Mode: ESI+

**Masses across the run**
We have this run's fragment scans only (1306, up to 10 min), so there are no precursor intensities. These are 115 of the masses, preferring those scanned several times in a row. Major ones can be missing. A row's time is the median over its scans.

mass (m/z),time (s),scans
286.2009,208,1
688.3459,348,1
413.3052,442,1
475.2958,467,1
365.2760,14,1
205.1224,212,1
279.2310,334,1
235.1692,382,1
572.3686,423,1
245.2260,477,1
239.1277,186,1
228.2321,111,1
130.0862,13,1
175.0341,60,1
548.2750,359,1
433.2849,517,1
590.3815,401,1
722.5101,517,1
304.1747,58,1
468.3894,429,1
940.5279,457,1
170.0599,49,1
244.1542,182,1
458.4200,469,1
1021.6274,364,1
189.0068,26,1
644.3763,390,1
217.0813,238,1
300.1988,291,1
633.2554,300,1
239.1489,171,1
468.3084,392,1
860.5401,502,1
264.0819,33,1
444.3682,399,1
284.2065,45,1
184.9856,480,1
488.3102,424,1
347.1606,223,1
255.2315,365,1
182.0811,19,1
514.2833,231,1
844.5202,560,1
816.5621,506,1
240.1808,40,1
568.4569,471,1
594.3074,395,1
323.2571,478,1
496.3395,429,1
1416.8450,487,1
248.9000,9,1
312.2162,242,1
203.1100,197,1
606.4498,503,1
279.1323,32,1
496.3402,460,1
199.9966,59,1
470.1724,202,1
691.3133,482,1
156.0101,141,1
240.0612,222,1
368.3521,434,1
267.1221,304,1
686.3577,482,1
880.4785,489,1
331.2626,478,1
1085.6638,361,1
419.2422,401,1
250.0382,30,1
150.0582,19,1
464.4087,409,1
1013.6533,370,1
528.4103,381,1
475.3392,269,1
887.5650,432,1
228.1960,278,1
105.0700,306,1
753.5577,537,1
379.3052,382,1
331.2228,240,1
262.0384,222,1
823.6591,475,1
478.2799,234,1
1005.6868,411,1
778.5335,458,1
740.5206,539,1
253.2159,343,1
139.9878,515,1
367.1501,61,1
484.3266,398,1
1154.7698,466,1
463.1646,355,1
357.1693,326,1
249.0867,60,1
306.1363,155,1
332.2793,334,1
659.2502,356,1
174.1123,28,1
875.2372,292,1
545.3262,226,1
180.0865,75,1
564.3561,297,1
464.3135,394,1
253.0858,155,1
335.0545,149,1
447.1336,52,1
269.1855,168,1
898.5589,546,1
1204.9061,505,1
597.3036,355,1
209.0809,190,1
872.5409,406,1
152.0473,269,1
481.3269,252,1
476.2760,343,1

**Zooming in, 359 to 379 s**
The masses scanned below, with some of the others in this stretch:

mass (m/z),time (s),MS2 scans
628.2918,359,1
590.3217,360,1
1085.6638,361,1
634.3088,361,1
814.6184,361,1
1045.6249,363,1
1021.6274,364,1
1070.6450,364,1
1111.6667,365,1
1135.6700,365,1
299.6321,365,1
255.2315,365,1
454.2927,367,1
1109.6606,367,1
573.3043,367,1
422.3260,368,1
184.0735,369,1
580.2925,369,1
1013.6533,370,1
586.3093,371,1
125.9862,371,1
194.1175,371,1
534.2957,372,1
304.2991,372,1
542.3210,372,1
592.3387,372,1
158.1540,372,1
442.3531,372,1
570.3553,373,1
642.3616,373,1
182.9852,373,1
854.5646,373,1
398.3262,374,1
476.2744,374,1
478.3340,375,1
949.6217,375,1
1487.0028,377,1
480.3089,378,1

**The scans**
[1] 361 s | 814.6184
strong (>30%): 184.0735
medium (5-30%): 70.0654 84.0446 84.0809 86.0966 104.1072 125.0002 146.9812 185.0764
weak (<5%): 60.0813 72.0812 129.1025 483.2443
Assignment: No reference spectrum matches. No formula scored well. Fragments with one fitting formula: 104.1072 C5H14NO+, 86.0966 C5H12N+, 84.0809 C5H10N+, 84.0446 C4H6NO+, 70.0654 C4H8N+. Possible markers: 104.1072 (choline).

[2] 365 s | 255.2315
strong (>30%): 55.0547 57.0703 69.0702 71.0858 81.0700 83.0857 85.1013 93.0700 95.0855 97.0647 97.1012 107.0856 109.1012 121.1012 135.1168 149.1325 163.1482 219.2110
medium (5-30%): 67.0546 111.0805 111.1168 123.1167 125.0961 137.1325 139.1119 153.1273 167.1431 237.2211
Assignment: Ion formula C16H31O2+; adduct and structure open. Class: Fatty Acyls.
Peak assignments: 55.0547 C4H7+ | 57.0703 C4H9+ | 67.0546 C5H7+ | 69.0702 C5H9+ | 71.0858 C5H11+ | 81.0700 C6H9+ | 83.0857 C6H11+ | 85.1013 C6H13+ | 93.0700 C7H9+ | 95.0855 C7H11+ | 97.0647 C6H9O+ | 97.1012 C7H13+ | 107.0856 C8H11+ | 109.1012 C8H13+ | 111.0805 C7H11O+ | 111.1168 C8H15+ | 121.1012 C9H13+ | 123.1167 C9H15+ | 125.0961 C8H13O+ | 135.1168 C10H15+ | 137.1325 C10H17+ | 139.1119 C9H15O+ | 153.1273 C10H17O+ | 167.1431 C11H19O+ | 219.2110 C16H27+ | 237.2211 C16H29O+

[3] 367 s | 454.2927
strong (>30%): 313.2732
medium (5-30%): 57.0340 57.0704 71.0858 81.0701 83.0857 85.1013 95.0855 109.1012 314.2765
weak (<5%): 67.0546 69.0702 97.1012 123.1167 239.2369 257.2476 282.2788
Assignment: Fragments are those of a lysophosphatidylethanolamine. Mass fits LPE 16:0, C21H44NO7P, as [M+H]+.
Peak assignments: 57.0340 C3H5O+ | 57.0704 C4H9+ | 71.0858 C5H11+ | 81.0701 C6H9+ | 83.0857 C6H11+ | 85.1013 C6H13+ | 95.0855 C7H11+ | 109.1012 C8H13+ | 313.2732 C19H37O3+

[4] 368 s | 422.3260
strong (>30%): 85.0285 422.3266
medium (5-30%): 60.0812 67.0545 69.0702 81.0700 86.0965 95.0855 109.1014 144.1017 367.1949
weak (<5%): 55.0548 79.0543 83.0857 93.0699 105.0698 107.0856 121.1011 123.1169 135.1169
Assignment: CAR 18:3, C25H43NO4, [M+H]+; acylcarnitine by its class-specific fragments.
Peak assignments: 60.0812 C3H10N+ | 67.0545 C5H7+ | 69.0702 C5H9+ | 81.0700 C6H9+ | 85.0285 C4H5O2+ | 86.0965 C5H12N+ | 95.0855 C7H11+ | 105.0698 C8H9+ | 109.1014 C8H13+ | 121.1011 C9H13+ | 123.1169 C9H15+ | 144.1017 C7H14NO2+ | 422.3266 C25H44NO4+ (precursor)

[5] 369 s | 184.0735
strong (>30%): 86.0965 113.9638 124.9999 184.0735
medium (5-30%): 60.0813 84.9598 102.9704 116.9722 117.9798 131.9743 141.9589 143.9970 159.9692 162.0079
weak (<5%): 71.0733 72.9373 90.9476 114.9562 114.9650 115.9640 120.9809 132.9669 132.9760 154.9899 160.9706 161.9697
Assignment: Ion formula C5H15NO4P+; adduct and structure open.

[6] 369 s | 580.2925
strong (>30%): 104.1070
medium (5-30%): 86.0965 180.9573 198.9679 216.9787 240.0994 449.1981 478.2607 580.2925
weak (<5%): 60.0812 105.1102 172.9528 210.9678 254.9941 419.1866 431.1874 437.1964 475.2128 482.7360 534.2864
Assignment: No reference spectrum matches. Ranked ion formulas (unconfirmed): C28H47NNaO8S+, score 0.12. Fragments with one fitting formula: 104.1070 C5H14NO+, 86.0965 C5H12N+. Possible markers: 104.1070 (choline).

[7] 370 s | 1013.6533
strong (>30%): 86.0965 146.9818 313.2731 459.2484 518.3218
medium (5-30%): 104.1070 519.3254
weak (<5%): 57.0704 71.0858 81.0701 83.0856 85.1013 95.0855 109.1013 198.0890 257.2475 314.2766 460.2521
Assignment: Ion formula C48H100N2NaO14P2+; adduct and structure open. Class: Glycerophospholipids.
Peak assignments: 57.0704 C4H9+ | 71.0858 C5H11+ | 86.0965 C5H12N+ | 95.0855 C7H11+ | 104.1070 C5H14NO+ | 146.9818 C2H5NaO4P+ | 518.3218 C24H50NNaO7P+

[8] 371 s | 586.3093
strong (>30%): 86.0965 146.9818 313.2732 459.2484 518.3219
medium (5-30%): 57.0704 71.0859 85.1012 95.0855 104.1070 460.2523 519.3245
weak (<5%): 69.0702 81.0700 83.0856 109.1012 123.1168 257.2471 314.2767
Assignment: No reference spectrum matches. No formula scored well. Fragments with one fitting formula: 104.1070 C5H14NO+, 95.0855 C7H11+, 86.0965 C5H12N+, 85.1012 C6H13+, 71.0859 C5H11+, 57.0704 C4H9+. Possible markers: 86.0965 (leucine or isoleucine immonium).

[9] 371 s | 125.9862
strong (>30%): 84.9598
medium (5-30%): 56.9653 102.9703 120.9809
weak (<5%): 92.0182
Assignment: Likely calcium adduct ion: CaC3H4NO2+.

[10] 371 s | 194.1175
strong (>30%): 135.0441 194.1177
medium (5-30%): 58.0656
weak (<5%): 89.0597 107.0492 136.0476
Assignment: [M]+ of C11H16NO2; best candidate, uncertain: (4-carboxyphenyl)methyl-trimethylazanium, C[N+](C)(C)Cc1ccc(C(=O)O)cc1.
Peak assignments: 58.0656 C3H8N+ | 107.0492 C7H7O+ | 135.0441 C8H7O2+ | 194.1177 C11H16NO2+ (precursor)
Chance of each structure for C11H16NO2 [M]+: 58% (4-carboxyphenyl)methyl-trimethylazanium, C[N+](C)(C)Cc1ccc(C(=O)O)cc1 | 6% (3-carboxyphenyl)methyl-trimethylazanium, C[N+](C)(C)Cc1cccc(C(=O)O)c1 | 36% not listed

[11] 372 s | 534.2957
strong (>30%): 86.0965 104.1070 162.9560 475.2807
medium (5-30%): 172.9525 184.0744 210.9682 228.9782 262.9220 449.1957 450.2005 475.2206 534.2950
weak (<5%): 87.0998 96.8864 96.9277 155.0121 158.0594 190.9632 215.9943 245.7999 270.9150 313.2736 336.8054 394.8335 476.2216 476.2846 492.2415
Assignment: Tentatively the lipid LPC 16:0 (C24H50NO7P, [M+K]+).
Peak assignments: 86.0965 C5H12N+ | 104.1070 C5H14NO+ | 162.9560 C2H5KO4P+ | 450.2005 C18H38KNO7P+ | 475.2206 C21H41KO7P+ | 534.2950 C24H50KNO7P+ (precursor)

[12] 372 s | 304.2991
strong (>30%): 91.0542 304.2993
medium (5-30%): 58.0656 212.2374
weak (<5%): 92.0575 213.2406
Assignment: [M]+ of C21H38N: Benzododecinium, CCCCCCCCCCCC[N+](C)(C)Cc1ccccc1, or an isomer much like it. Class: Benzene and substituted derivatives.
Peak assignments: 58.0656 C3H8N+ | 91.0542 C7H7+ | 212.2374 C14H30N+ | 304.2993 C21H38N+ (precursor)

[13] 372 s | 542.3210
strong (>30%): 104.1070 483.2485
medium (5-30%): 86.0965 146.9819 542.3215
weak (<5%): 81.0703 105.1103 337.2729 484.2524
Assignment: Ion C26H50NNaO7P+, likely [M+Na]+ of C26H50NO7P; structure open. Class: Glycerophospholipids.
Peak assignments: 86.0965 C5H12N+ | 104.1070 C5H14NO+ | 146.9819 C2H5NaO4P+ | 483.2485 C23H41NaO7P+ | 542.3215 C26H50NNaO7P+ (precursor)

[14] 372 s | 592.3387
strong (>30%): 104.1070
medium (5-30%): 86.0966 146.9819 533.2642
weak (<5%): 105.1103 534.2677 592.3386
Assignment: Tentatively the lipid LPC 22:5 (C30H52NO7P, [M+Na]+).
Peak assignments: 86.0966 C5H12N+ | 104.1070 C5H14NO+ | 146.9819 C2H5NaO4P+ | 533.2642 C27H43NaO7P+ | 592.3386 C30H52NNaO7P+ (precursor)

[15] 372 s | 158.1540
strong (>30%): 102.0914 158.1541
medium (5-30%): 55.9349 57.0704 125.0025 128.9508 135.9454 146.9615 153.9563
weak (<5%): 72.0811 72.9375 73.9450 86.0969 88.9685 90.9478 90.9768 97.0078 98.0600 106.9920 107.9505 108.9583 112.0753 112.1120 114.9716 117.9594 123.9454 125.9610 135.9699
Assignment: Ion C9H20NO+, likely [M+H]+ of C9H19NO; structure open.

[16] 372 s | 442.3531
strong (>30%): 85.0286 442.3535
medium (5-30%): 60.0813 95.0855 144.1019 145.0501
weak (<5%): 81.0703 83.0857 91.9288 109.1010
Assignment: CAR 18:1;O, C25H47NO5, [M+H]+; acylcarnitine by its class-specific fragments.
Peak assignments: 60.0813 C3H10N+ | 85.0286 C4H5O2+ | 95.0855 C7H11+ | 144.1019 C7H14NO2+ | 145.0501 C6H9O4+ | 442.3535 C25H48NO5+ (precursor)

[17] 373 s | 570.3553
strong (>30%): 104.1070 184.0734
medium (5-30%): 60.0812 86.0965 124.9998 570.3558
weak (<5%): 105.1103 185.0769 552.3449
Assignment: Appears at about the same time as scan 14, and together they fit one molecule, C30H52NO7P, as [M+Na]+ there and [M+H]+ here. Level 3: LPC 22:5 | C30H52NO7P | [M+H]+.
Peak assignments: 60.0812 C3H10N+ | 86.0965 C5H12N+ | 104.1070 C5H14NO+ | 124.9998 C2H6O4P+ | 184.0734 C5H15NO4P+ | 570.3558 C30H53NO7P+ (precursor)

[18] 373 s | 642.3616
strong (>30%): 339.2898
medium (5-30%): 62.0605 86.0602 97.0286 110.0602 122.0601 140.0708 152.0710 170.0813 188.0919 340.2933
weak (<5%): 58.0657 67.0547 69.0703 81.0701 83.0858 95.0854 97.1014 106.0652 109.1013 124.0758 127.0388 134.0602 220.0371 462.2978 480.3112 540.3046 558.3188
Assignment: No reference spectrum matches. Ranked ion formulas (unconfirmed): C36H52NO9+, score 0.13. Fragments with one fitting formula: 170.0813 C8H12NO3+, 152.0710 C8H10NO2+, 140.0708 C7H10NO2+, 122.0601 C7H8NO+, 110.0602 C6H8NO+, 97.0286 C5H5O2+, 86.0602 C4H8NO+, 62.0605 C2H8NO+.

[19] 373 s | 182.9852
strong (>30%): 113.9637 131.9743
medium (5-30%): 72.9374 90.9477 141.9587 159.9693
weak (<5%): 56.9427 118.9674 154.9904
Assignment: Likely inorganic or metal-containing ion.

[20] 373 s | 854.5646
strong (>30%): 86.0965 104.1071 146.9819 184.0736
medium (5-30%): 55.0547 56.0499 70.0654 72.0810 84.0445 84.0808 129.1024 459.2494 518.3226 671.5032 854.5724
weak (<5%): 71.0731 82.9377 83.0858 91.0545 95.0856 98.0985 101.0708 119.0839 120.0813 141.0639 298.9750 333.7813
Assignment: Probably PC 40:7, C48H82NO8P, as [M+Na]+. This ion alone may not settle the call.
Peak assignments: 55.0547 C4H7+ | 56.0499 C3H6N+ | 70.0654 C4H8N+ | 72.0810 C4H10N+ | 84.0445 C4H6NO+ | 84.0808 C5H10N+ | 86.0965 C5H12N+ | 95.0856 C7H11+ | 104.1071 C5H14NO+ | 120.0813 C8H10N+ | 146.9819 C2H5NaO4P+ | 854.5724 C48H82NNaO8P+ (precursor)

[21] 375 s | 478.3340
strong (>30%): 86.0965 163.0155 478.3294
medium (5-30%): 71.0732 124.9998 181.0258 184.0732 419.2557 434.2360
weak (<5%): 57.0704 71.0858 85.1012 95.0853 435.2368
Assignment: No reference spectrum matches. No formula scored well. Fragments with one fitting formula: 95.0853 C7H11+, 86.0965 C5H12N+, 57.0704 C4H9+.

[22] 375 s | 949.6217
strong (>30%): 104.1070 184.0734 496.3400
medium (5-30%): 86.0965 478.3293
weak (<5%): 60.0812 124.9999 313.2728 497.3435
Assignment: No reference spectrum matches. No formula scored well. Fragments with one fitting formula: 104.1070 C5H14NO+, 86.0965 C5H12N+. Possible markers: 104.1070 (choline).

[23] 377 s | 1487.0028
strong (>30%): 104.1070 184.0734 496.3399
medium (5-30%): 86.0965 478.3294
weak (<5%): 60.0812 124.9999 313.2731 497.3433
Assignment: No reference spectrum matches. No formula scored well. Fragments with one fitting formula: 104.1070 C5H14NO+, 86.0965 C5H12N+. Possible markers: 104.1070 (choline).

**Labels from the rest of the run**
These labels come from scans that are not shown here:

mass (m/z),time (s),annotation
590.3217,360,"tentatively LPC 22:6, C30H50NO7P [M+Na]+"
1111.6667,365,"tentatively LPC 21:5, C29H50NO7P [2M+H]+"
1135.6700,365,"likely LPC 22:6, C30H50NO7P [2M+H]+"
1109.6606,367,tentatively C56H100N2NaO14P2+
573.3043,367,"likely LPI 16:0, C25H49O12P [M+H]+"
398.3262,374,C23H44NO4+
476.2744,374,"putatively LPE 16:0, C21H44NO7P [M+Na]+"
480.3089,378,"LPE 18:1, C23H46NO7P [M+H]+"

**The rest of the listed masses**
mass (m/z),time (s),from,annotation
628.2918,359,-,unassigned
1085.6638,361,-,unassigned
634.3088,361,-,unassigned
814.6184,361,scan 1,unassigned
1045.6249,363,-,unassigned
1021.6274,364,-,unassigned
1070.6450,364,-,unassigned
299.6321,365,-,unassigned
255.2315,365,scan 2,C16H31O2+
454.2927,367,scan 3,"LPE 16:0, C21H44NO7P [M+H]+"
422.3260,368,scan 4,"CAR 18:3, C25H43NO4 [M+H]+"
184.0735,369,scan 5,probably C5H15NO4P+
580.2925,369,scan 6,unassigned
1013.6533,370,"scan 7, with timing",probably [2M+Na]+ of the molecule that gives 534.2957 (tentatively LPC 16:0)
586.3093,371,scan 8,unassigned
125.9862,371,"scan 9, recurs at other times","probably a calcium adduct ion (perhaps background, or a peak's tail)"
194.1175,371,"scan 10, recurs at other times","tentatively (4-carboxyphenyl)methyl-trimethylazanium, C11H16NO2 [M]+, usually a lab contaminant (perhaps background, or a peak's tail)"
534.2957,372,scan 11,"tentatively LPC 16:0, C24H50NO7P [M+K]+"
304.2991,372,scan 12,"Benzododecinium or an isomer, C21H38N [M]+, usually a lab contaminant"
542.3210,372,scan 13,probably C26H50NO7P [M+Na]+
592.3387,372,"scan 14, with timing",probably [M+Na]+ of the molecule that gives 570.3553 (LPC 22:5)
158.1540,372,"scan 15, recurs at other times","probably C9H19NO [M+H]+ (perhaps background, or a peak's tail)"
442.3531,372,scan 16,"CAR 18:1;O, C25H47NO5 [M+H]+"
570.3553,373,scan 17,"LPC 22:5, C30H52NO7P [M+H]+"
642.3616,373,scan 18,unassigned
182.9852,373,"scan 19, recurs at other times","probably an inorganic or metal-containing ion (perhaps background, or a peak's tail)"
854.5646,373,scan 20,"likely PC 40:7, C48H82NO8P [M+Na]+"
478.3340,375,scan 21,unassigned
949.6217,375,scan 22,unassigned
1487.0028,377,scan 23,unassigned

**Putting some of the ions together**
- At 372 s, 2 masses probably come from one molecule, tentatively LPC 16:0 (C24H50NO7P): 534.2957 [M+K]+ and 1013.6533 [2M+Na]+.
- At 373 s, 2 masses probably come from one molecule, LPC 22:5 (C30H52NO7P): 570.3553 [M+H]+ and 592.3387 [M+Na]+.